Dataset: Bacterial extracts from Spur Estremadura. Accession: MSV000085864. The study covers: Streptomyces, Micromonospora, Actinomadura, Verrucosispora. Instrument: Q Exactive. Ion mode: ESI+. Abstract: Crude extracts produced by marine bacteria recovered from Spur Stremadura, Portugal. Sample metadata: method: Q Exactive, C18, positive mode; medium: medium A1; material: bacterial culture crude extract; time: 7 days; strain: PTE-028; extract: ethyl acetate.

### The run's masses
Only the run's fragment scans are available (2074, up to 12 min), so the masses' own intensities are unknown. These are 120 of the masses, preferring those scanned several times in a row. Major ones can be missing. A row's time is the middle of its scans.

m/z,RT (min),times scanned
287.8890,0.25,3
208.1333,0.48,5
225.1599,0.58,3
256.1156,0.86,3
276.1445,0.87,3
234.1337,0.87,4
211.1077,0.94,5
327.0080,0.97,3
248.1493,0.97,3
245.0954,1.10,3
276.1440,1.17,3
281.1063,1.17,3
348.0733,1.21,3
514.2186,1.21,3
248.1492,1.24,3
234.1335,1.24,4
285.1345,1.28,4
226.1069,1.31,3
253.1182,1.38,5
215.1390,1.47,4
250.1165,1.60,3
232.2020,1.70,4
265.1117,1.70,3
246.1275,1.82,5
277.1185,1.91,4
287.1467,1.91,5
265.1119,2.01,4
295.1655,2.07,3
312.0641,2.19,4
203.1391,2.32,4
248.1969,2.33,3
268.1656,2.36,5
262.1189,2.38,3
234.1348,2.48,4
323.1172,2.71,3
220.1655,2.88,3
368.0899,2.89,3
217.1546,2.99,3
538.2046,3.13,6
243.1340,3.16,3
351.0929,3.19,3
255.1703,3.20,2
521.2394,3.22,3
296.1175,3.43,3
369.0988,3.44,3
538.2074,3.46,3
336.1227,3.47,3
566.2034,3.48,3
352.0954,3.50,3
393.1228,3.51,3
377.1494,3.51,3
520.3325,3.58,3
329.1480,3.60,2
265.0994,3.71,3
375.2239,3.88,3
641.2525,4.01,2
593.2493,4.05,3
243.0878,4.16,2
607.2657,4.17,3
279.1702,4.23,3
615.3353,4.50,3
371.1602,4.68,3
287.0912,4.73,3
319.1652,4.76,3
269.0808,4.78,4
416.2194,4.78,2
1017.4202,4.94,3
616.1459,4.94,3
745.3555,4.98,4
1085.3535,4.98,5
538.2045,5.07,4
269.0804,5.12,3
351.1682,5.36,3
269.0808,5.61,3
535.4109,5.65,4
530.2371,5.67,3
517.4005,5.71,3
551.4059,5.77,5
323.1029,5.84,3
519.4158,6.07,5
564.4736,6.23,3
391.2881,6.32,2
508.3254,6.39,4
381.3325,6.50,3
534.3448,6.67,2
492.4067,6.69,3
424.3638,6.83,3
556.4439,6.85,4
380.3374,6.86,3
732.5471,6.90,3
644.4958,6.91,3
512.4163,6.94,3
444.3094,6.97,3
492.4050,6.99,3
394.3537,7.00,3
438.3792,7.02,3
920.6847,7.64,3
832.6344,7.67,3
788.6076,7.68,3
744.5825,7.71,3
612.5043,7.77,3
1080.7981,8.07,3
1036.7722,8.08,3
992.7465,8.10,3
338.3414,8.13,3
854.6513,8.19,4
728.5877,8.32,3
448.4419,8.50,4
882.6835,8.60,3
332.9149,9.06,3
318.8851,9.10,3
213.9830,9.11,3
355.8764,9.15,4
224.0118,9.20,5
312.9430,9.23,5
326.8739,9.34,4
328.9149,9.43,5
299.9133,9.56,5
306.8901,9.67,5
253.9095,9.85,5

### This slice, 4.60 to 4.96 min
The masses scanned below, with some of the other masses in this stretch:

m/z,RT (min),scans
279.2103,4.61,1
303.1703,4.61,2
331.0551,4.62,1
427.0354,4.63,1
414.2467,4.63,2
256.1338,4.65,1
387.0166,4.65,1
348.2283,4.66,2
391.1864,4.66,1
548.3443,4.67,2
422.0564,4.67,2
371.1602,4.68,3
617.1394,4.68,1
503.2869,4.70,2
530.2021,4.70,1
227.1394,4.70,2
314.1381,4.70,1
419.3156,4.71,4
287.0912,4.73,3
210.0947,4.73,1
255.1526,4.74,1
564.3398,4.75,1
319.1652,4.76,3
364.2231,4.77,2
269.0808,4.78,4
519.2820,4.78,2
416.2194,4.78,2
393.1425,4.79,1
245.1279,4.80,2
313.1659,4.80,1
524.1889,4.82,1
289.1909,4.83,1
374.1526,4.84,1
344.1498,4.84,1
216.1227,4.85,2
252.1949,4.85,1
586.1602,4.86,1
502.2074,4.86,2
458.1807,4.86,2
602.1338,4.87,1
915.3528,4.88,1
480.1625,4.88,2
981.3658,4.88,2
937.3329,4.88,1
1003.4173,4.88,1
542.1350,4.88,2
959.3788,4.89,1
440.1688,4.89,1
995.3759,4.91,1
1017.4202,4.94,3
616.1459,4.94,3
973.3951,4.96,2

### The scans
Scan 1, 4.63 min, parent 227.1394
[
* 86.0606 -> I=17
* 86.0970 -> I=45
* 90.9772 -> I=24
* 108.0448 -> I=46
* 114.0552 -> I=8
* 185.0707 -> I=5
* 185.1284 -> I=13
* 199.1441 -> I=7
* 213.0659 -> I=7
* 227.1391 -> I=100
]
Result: [M+H]+ of C11H18N2O3; a weak lead is cyclo(L-Leu-L-4-Hyp), CC(C)CC1NC(=O)C2CC(O)CN2C1=O or something close to it. Confidence 0.53. Class: Carboxylic acids and derivatives.
Assigned peaks: m/z 227.1391 C11H19N2O3+ precursor; m/z 199.1441 C10H19N2O2+; m/z 185.1284 C9H17N2O2+; m/z 114.0552 C5H8NO2+; m/z 108.0448 C6H6NO+; m/z 86.0970 C5H12N+; m/z 86.0606 C4H8NO+
Ranked candidates for C11H18N2O3 [M+H]+: 0.09 cyclo(L-Leu-L-4-Hyp), CC(C)CC1NC(=O)C2CC(O)CN2C1=O; 0.03 CCC(C)C1NC(=O)C2CC(O)CN2C1=O; 0.88 other

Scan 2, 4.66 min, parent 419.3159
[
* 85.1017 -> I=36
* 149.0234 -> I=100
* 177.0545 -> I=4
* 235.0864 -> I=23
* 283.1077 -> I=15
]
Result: C26H43O4+; most likely C26H42O4 as [M+H]+. No structure assigned. Confidence 0.95.
Assigned peaks: m/z 177.0545 C10H9O3+; m/z 149.0234 C8H5O3+; m/z 85.1017 C6H13+

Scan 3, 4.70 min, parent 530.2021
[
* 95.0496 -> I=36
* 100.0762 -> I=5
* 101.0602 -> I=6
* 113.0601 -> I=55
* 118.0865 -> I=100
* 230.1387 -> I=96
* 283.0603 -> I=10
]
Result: Ion formula probably C27H32NO10+. Confidence 0.82.
Assigned peaks: m/z 283.0603 C16H11O5+; m/z 230.1387 C11H20NO4+; m/z 118.0865 C5H12NO2+; m/z 113.0601 C6H9O2+; m/z 101.0602 C5H9O2+; m/z 100.0762 C5H10NO+; m/z 95.0496 C6H7O+

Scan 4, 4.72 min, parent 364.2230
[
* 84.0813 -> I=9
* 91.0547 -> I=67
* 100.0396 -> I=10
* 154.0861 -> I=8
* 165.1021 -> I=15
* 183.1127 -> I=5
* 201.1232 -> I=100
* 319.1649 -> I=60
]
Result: Ion formula probably C19H30N3O4+. Confidence 0.69.
Assigned peaks: m/z 319.1649 C17H23N2O4+; m/z 201.1232 C9H17N2O3+; m/z 183.1127 C9H15N2O2+; m/z 165.1021 C9H13N2O+; m/z 154.0861 C8H12NO2+; m/z 100.0396 C4H6NO2+; m/z 91.0547 C7H7+; m/z 84.0813 C5H10N+

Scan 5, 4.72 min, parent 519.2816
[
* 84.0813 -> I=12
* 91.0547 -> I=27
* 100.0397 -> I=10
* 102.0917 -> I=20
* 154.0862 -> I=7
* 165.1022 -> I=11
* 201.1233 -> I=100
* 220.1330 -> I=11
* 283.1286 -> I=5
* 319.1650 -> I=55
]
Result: C26H39N4O7+; most likely C26H38N4O7 as [M+H]+. No structure assigned. Confidence 0.96.
Assigned peaks: m/z 319.1650 C17H23N2O4+; m/z 283.1286 C13H19N2O5+; m/z 220.1330 C13H18NO2+; m/z 201.1233 C9H17N2O3+; m/z 165.1022 C9H13N2O+; m/z 154.0862 C8H12NO2+; m/z 102.0917 C5H12NO+; m/z 100.0397 C4H6NO2+; m/z 91.0547 C7H7+; m/z 84.0813 C5H10N+
Ranked candidates: 0.43 O=C(CCC(=O)N(O)CCCCCN1C(=O)CCC1=O)NCCCCCN(O)C(=O)Cc1ccccc1 as [M+H]+; 0.08 O=C(O)CCC(=O)NCCCCCN(O)C(=O)CCC(=O)NCCCCCN(O)C(=O)Cc1ccccc1 as [M+H-H2O]+; 0.49 other

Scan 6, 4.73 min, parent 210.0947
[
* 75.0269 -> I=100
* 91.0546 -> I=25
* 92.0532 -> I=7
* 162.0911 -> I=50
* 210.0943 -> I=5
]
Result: C11H16NOS+; most likely C11H15NOS as [M+H]+. No structure assigned. Confidence 1.00.
Assigned peaks: m/z 210.0943 C11H16NOS+ precursor; m/z 162.0911 C10H12NO+; m/z 92.0532 C3H10NS+; m/z 91.0546 C7H7+; m/z 75.0269 C3H7S+
Ranked candidates for C11H15NOS [M+H]+: 0.46 N-(2-methylsulfanylethyl)-2-phenylacetamide, CSCCNC(=O)Cc1ccccc1; 0.04 CC=CC#CC=CC(=O)NCCSC (in silico); 0.50 other

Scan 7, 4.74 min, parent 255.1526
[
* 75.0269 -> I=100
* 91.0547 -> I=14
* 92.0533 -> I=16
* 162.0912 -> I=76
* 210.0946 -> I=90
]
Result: Ion formula probably C13H23N2OS+. Confidence 0.56.
Assigned peaks: m/z 210.0946 C11H16NOS+; m/z 162.0912 C10H12NO+; m/z 92.0533 C3H10NS+; m/z 91.0547 C7H7+; m/z 75.0269 C3H7S+

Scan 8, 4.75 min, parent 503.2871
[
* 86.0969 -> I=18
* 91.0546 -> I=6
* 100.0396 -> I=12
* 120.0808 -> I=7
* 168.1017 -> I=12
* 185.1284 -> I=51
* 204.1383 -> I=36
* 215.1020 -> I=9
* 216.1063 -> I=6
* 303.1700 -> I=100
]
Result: By mass alone: 120.0808 C8H10N+, 100.0396 C4H6NO2+, 91.0546 C7H7+, 86.0969 C5H12N+. Commonly read as 86.0969 (leucine or isoleucine immonium), though other structures fit.

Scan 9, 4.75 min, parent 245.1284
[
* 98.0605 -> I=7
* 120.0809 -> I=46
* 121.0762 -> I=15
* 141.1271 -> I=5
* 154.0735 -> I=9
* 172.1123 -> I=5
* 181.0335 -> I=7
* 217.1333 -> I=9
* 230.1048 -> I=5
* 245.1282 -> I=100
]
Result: Ion formula C14H17N2O2+; adduct and structure open. Confidence 1.00.
Assigned peaks: m/z 245.1282 C14H17N2O2+ precursor; m/z 230.1048 C13H14N2O2+•; m/z 217.1333 C13H17N2O+; m/z 172.1123 C12H14N+; m/z 154.0735 C7H10N2O2+•; m/z 121.0762 C7H9N2+; m/z 120.0809 C8H10N+; m/z 98.0605 C5H8NO+

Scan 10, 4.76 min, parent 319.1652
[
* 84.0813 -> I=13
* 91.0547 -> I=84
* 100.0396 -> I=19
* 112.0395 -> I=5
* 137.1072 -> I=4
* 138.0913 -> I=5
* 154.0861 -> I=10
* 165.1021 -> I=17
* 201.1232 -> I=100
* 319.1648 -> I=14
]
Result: [M+H]+ of C17H22N2O4; best candidate, uncertain: Terragine B, O=C(Cc1ccccc1)N(O)CCCCCN1C(=O)CCC1=O. Confidence 0.64.
Assigned peaks: m/z 319.1648 C17H23N2O4+ precursor; m/z 201.1232 C9H17N2O3+; m/z 165.1021 C9H13N2O+; m/z 154.0861 C8H12NO2+; m/z 138.0913 C8H12NO+; m/z 137.1072 C8H13N2+; m/z 112.0395 C5H6NO2+; m/z 100.0396 C4H6NO2+; m/z 91.0547 C7H7+; m/z 84.0813 C5H10N+
Ranked candidates for C17H22N2O4 [M+H]+: 0.64 Terragine B, O=C(Cc1ccccc1)N(O)CCCCCN1C(=O)CCC1=O; 0.36 other

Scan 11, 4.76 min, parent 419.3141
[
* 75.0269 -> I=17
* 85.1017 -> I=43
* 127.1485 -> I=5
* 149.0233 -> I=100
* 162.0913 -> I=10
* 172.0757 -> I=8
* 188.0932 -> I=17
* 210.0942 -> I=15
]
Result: C26H43O4+; most likely C26H42O4 as [M+H]+. No structure assigned. This scan alone may not settle the call. Confidence 0.77.
Assigned peaks: m/z 149.0233 C8H5O3+; m/z 127.1485 C9H19+; m/z 85.1017 C6H13+

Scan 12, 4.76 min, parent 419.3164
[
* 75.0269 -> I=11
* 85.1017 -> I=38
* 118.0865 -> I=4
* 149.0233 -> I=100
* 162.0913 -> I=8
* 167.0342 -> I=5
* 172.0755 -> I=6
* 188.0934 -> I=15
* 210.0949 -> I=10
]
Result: C26H43O4+; most likely C26H42O4 as [M+H]+. No structure assigned. This scan alone may not settle the call. Confidence 0.77.
Assigned peaks: m/z 167.0342 C8H7O4+; m/z 149.0233 C8H5O3+; m/z 85.1017 C6H13+

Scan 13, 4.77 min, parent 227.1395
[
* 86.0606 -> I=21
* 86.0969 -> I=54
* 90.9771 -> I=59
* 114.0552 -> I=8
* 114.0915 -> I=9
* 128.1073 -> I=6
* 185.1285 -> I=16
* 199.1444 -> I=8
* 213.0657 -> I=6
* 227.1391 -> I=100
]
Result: Ion formula C11H19N2O3+; adduct and structure open. Confidence 0.98.
Assigned peaks: m/z 227.1391 C11H19N2O3+ precursor; m/z 199.1444 C10H19N2O2+; m/z 185.1285 C9H17N2O2+; m/z 128.1073 C7H14NO+; m/z 114.0915 C6H12NO+; m/z 114.0552 C5H8NO2+; m/z 86.0969 C5H12N+; m/z 86.0606 C4H8NO+

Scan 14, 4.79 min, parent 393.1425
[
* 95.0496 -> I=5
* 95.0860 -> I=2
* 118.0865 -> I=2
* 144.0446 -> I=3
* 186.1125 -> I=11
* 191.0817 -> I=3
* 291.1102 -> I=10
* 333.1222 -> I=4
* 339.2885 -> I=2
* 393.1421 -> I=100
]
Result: Ion formula probably C20H22N2NaO5+. Confidence 0.59.
Assigned peaks: m/z 393.1421 C20H22N2NaO5+ precursor; m/z 333.1222 C18H18N2NaO3+; m/z 291.1102 C16H16N2NaO2+; m/z 191.0817 C10H11N2O2+; m/z 186.1125 C9H16NO3+; m/z 144.0446 C9H6NO+; m/z 118.0865 C5H12NO2+; m/z 95.0860 C7H11+; m/z 95.0496 C6H7O+

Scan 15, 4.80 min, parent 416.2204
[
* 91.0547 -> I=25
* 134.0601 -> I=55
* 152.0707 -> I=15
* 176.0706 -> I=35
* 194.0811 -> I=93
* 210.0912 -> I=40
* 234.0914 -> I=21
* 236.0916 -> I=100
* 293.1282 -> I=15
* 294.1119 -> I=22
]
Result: Formula candidates: C19H34N3O5S+ 0.08. By mass alone: 91.0547 C7H7+. Commonly read as 91.0547 (benzyl or tropylium), though other structures fit.

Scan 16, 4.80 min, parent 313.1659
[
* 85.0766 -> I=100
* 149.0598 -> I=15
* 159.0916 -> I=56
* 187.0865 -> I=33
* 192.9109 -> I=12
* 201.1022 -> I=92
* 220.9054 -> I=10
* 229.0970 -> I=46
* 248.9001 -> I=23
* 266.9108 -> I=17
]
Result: Ion formula probably C17H21N4O2+. Confidence 0.57. Class: Carboxylic acids and derivatives.
Assigned peaks: m/z 229.0970 C13H13N2O2+; m/z 201.1022 C12H13N2O+; m/z 187.0865 C11H11N2O+; m/z 159.0916 C10H11N2+; m/z 149.0598 C9H9O2+; m/z 85.0766 C4H9N2+

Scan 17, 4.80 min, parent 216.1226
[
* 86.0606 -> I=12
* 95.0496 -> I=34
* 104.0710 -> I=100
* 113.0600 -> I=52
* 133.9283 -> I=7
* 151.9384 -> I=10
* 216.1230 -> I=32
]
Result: C10H18NO4+; most likely C10H17NO4 as [M+H]+. No structure assigned. Confidence 0.90.
Assigned peaks: m/z 216.1230 C10H18NO4+ precursor; m/z 113.0600 C6H9O2+; m/z 104.0710 C4H10NO2+; m/z 95.0496 C6H7O+; m/z 86.0606 C4H8NO+
Ranked candidates for C10H17NO4 [M+H]+: 0.08 Fuscoatramide, CC(=CC(=O)NCCCC(=O)O)CCO; 0.03 CC(=O)CCCC(=O)NCCCC(=O)O (in silico); 0.89 other

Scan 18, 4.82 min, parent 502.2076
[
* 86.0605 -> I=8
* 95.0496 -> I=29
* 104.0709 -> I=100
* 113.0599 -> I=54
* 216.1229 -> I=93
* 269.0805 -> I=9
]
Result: Formula candidates: C26H32NO9+ 0.81. If C26H32NO9+: fragment formulas: 269.0805 C16H13O4+, 216.1229 C10H18NO4+, 113.0599 C6H9O2+, 95.0496 C6H7O+.

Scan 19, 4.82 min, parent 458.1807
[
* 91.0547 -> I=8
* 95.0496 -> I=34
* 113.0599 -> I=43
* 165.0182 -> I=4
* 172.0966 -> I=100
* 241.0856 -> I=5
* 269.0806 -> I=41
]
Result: Ion formula probably C24H28NO8+. Confidence 0.78.
Assigned peaks: m/z 269.0806 C16H13O4+; m/z 241.0856 C15H13O3+; m/z 172.0966 C8H14NO3+; m/z 165.0182 C8H5O4+; m/z 113.0599 C6H9O2+; m/z 95.0496 C6H7O+; m/z 91.0547 C7H7+

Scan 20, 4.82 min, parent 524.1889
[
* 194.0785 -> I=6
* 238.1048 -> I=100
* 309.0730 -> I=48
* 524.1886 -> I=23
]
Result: Formula candidates: C26H31NNaO9+ 0.48.

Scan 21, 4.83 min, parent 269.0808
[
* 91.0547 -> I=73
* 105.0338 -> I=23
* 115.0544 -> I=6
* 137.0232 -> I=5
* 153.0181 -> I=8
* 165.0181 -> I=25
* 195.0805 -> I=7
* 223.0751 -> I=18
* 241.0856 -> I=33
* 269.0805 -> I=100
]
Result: Ion formula C16H13O4+; adduct and structure open. Confidence 1.00.
Assigned peaks: m/z 269.0805 C16H13O4+ precursor; m/z 241.0856 C15H13O3+; m/z 223.0751 C15H11O2+; m/z 195.0805 C14H11O+; m/z 165.0181 C8H5O4+; m/z 153.0181 C7H5O4+; m/z 137.0232 C7H5O3+; m/z 115.0544 C9H7+; m/z 105.0338 C7H5O+; m/z 91.0547 C7H7+

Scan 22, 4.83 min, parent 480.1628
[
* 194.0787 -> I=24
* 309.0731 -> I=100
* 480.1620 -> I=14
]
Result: C24H27NNaO8+; most likely C24H27NO8 as [M+Na]+. No structure assigned. Confidence 0.99.
Assigned peaks: m/z 480.1620 C24H27NNaO8+ precursor; m/z 309.0731 C16H14NaO5+; m/z 194.0787 C8H13NNaO3+
Ranked candidates for C24H27NO8 [M+Na]+: 0.17 CC(=O)NC1CC(Oc2cc(CO)c3c(c2O)OC(c2ccccc2)CC3=O)OC(C)C1O (in silico); 0.83 other

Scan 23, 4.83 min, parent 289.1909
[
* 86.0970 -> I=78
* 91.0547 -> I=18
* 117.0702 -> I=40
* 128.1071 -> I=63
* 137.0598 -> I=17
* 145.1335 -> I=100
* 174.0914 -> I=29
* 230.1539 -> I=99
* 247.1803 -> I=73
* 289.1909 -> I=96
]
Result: C17H25N2O2+; most likely C17H24N2O2 as [M+H]+. No structure assigned. Confidence 0.74.
Assigned peaks: m/z 289.1909 C17H25N2O2+ precursor; m/z 247.1803 C15H23N2O+; m/z 230.1539 C15H20NO+; m/z 174.0914 C11H12NO+; m/z 145.1335 C7H17N2O+; m/z 137.0598 C8H9O2+; m/z 128.1071 C7H14NO+; m/z 117.0702 C9H9+; m/z 91.0547 C7H7+; m/z 86.0970 C5H12N+
Ranked candidates for C17H24N2O2 [M+H]+: 0.21 CC(=O)NCCCCCNC(=O)CC=Cc1ccccc1 (in silico); 0.79 other

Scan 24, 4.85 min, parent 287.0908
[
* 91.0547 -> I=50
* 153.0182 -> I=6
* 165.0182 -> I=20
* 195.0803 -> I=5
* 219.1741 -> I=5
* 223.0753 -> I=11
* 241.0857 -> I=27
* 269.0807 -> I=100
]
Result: C16H15O5+; most likely C16H14O5 as [M+H]+. No structure assigned. Confidence 0.95.
Assigned peaks: m/z 269.0807 C16H13O4+; m/z 241.0857 C15H13O3+; m/z 223.0753 C15H11O2+; m/z 195.0803 C14H11O+; m/z 165.0182 C8H5O4+; m/z 153.0182 C7H5O4+; m/z 91.0547 C7H7+

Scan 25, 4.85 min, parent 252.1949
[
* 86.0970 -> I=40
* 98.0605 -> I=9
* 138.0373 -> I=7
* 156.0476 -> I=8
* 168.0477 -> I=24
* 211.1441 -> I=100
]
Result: By mass alone: 98.0605 C5H8NO+, 86.0970 C5H12N+. Commonly read as 86.0970 (leucine or isoleucine immonium), though other structures fit.

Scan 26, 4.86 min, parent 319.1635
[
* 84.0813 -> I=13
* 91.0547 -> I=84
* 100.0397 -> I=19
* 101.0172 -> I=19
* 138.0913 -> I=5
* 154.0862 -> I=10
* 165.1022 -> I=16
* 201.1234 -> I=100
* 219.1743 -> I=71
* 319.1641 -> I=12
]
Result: [M+H]+ of C17H22N2O4; best candidate, uncertain: Terragine B, O=C(Cc1ccccc1)N(O)CCCCCN1C(=O)CCC1=O. Confidence 0.62.
Assigned peaks: m/z 319.1641 C17H23N2O4+ precursor; m/z 219.1743 C15H23O+; m/z 201.1234 C9H17N2O3+; m/z 165.1022 C9H13N2O+; m/z 154.0862 C8H12NO2+; m/z 138.0913 C8H12NO+; m/z 100.0397 C4H6NO2+; m/z 91.0547 C7H7+; m/z 84.0813 C5H10N+
Ranked candidates for C17H22N2O4 [M+H]+: 0.62 Terragine B, O=C(Cc1ccccc1)N(O)CCCCCN1C(=O)CCC1=O; 0.38 other

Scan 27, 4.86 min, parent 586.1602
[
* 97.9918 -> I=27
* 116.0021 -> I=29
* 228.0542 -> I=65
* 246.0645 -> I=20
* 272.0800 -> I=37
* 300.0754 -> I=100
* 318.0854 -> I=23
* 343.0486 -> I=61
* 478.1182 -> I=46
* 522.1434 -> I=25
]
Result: Losses from the precursor: CH2O2 + H2O to 522.1434.

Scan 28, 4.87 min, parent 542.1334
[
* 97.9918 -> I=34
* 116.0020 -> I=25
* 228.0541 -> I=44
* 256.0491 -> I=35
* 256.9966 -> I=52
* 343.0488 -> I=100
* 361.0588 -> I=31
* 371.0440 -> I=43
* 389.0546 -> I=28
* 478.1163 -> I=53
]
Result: Losses from the precursor: CH2O2 + H2O to 478.1163.

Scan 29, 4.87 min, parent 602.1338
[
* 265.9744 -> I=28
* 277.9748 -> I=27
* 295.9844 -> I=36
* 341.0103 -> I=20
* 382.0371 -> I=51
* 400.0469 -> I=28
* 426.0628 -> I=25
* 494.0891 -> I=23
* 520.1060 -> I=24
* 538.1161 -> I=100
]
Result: Losses from the precursor: CH2O2 + H2O to 538.1161.

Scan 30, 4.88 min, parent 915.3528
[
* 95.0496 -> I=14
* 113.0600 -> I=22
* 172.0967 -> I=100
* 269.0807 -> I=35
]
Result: Ion formula probably C48H55N2O16+. This ion alone may not settle the call. Confidence 0.71.
Assigned peaks: m/z 269.0807 C16H13O4+; m/z 172.0967 C8H14NO3+; m/z 113.0600 C6H9O2+; m/z 95.0496 C6H7O+

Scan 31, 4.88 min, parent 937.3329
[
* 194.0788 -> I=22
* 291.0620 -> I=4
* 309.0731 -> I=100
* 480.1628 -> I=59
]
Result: Comes out with scan 22, and together they fit one molecule, C24H27NO8, as [M+Na]+ there and [2M+Na]+ here. So this ion is probably C48H54N2NaO16+.
Assigned peaks: m/z 194.0788 C8H13NNaO3+

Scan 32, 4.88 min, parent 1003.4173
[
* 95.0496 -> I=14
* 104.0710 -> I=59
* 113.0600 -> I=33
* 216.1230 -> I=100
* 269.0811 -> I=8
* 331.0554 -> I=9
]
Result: By mass alone: 113.0600 C6H9O2+, 104.0710 C4H10NO2+, 95.0496 C6H7O+.

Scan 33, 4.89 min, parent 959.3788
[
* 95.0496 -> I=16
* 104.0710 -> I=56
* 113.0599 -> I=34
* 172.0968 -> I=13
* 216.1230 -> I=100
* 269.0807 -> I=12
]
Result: By mass alone: 113.0599 C6H9O2+, 104.0710 C4H10NO2+, 95.0496 C6H7O+.

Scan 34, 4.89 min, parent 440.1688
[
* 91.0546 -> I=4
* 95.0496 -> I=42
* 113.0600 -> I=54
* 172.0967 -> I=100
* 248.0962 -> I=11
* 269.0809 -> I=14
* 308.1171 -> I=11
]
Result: Ion formula probably C24H26NO7+. This ion alone may not settle the call. Confidence 0.54.
Assigned peaks: m/z 269.0809 C16H13O4+; m/z 172.0967 C8H14NO3+; m/z 113.0600 C6H9O2+; m/z 95.0496 C6H7O+; m/z 91.0546 C7H7+

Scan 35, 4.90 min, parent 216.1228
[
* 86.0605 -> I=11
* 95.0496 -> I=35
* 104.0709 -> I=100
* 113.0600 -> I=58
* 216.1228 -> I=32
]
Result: Ion formula C10H18NO4+; adduct and structure open. Confidence 0.99.
Assigned peaks: m/z 216.1228 C10H18NO4+ precursor; m/z 113.0600 C6H9O2+; m/z 104.0709 C4H10NO2+; m/z 95.0496 C6H7O+; m/z 86.0605 C4H8NO+

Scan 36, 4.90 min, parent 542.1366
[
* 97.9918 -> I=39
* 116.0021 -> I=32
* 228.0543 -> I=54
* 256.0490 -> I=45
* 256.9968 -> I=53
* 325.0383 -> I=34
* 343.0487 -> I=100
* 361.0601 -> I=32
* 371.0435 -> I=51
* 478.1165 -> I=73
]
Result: Unassigned.

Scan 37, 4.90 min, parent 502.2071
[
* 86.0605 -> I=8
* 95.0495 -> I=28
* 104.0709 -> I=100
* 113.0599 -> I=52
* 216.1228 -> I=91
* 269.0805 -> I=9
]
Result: Formula candidates: C26H32NO9+ 0.80. If C26H32NO9+: fragments: 269.0805 C16H13O4+, 216.1228 C10H18NO4+, 113.0599 C6H9O2+, 95.0495 C6H7O+.

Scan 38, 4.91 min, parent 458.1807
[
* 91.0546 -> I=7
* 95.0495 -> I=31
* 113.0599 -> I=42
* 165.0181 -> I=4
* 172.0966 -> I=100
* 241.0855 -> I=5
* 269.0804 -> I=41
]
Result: Comes out with scan 22, and together they fit one molecule, C24H27NO8, as [M+Na]+ there and [M+H]+ here. The ion is then C24H28NO8+.
Assigned peaks: m/z 269.0804 C16H13O4+; m/z 241.0855 C15H13O3+; m/z 172.0966 C8H14NO3+; m/z 165.0181 C8H5O4+; m/z 113.0599 C6H9O2+; m/z 95.0495 C6H7O+; m/z 91.0546 C7H7+

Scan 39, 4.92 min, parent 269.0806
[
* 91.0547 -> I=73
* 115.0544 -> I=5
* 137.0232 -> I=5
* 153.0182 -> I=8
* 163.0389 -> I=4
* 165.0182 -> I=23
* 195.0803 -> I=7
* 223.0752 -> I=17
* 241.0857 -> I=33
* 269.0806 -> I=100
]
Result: Appears at about the same time as scan 24, and together they fit one molecule, C16H14O5, as [M+H]+ there and [M+H-H2O]+ here. So this ion is probably C16H13O4+.
Assigned peaks: m/z 269.0806 C16H13O4+ precursor; m/z 241.0857 C15H13O3+; m/z 223.0752 C15H11O2+; m/z 195.0803 C14H11O+; m/z 165.0182 C8H5O4+; m/z 163.0389 C9H7O3+; m/z 153.0182 C7H5O4+; m/z 137.0232 C7H5O3+; m/z 115.0544 C9H7+; m/z 91.0547 C7H7+

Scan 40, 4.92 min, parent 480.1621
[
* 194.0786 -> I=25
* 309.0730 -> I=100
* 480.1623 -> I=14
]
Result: C24H27NNaO8+; most likely C24H27NO8 as [M+Na]+. No structure assigned. Confidence 0.99. Class: Flavonoids.
Assigned peaks: m/z 480.1623 C24H27NNaO8+ precursor; m/z 309.0730 C16H14NaO5+; m/z 194.0786 C8H13NNaO3+
Ranked candidates for C24H27NO8 [M+Na]+: 0.17 CC(=O)NC1CC(Oc2cc(CO)c3c(c2O)OC(c2ccccc2)CC3=O)OC(C)C1O (in silico); 0.83 other

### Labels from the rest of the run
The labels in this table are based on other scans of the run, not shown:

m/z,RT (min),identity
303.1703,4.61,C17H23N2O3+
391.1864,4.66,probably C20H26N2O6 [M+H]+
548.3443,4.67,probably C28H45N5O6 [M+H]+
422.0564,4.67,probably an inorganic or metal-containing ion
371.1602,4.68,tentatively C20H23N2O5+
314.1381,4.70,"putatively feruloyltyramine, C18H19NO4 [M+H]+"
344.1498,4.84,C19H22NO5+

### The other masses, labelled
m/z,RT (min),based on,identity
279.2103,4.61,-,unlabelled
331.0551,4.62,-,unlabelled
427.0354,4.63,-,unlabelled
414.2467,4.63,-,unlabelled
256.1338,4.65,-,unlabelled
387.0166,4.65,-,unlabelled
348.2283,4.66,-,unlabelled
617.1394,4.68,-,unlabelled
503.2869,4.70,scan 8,unlabelled
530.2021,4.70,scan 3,tentatively C27H32NO10+
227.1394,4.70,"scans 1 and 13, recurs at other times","tentatively cyclo(L-Leu-L-4-Hyp) or an isomer, C11H18N2O3 [M+H]+ (perhaps background, or a peak's tail)"
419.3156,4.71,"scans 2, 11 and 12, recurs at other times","probably C26H42O4 [M+H]+ (perhaps background, or a peak's tail)"
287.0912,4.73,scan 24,probably C16H14O5 [M+H]+
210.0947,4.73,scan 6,probably C11H15NOS [M+H]+
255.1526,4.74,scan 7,tentatively C13H23N2OS+
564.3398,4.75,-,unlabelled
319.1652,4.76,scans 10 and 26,"tentatively Terragine B, C17H22N2O4 [M+H]+"
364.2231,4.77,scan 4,tentatively C19H30N3O4+
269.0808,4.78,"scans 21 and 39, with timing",probably [M+H-H2O]+ of the molecule that gives 287.0912 (C16H14O5)
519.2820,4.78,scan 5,probably C26H38N4O7 [M+H]+
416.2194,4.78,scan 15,unlabelled
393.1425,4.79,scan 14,tentatively C20H22N2NaO5+
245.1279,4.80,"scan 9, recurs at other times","C14H17N2O2+ (perhaps background, or a peak's tail)"
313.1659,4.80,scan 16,tentatively C17H21N4O2+
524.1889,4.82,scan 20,unlabelled
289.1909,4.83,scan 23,probably C17H24N2O2 [M+H]+
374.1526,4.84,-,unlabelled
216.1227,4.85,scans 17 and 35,probably C10H17NO4 [M+H]+
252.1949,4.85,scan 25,unlabelled
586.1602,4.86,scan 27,unlabelled
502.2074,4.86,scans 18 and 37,unlabelled
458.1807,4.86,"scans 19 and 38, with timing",probably [M+H]+ of the molecule that gives 480.1625 (C24H27NO8)
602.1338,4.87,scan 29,unlabelled
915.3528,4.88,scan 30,tentatively C48H55N2O16+
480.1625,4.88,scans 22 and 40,probably C24H27NO8 [M+Na]+
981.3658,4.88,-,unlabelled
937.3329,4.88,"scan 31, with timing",probably [2M+Na]+ of the molecule that gives 480.1625 (C24H27NO8)
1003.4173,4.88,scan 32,unlabelled
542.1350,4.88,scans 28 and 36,unlabelled
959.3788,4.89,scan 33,unlabelled
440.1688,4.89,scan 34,tentatively C24H26NO7+
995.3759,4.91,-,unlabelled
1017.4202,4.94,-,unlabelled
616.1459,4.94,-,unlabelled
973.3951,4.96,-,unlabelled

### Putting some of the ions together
- At 4.73 min, 2 masses probably come from one molecule, C16H14O5: 287.0912 [M+H]+ and 269.0808 [M+H-H2O]+.
- At 4.88 min, 3 masses probably come from one molecule, C24H27NO8: 480.1625 [M+Na]+, 458.1807 [M+H]+ and 937.3329 [2M+Na]+.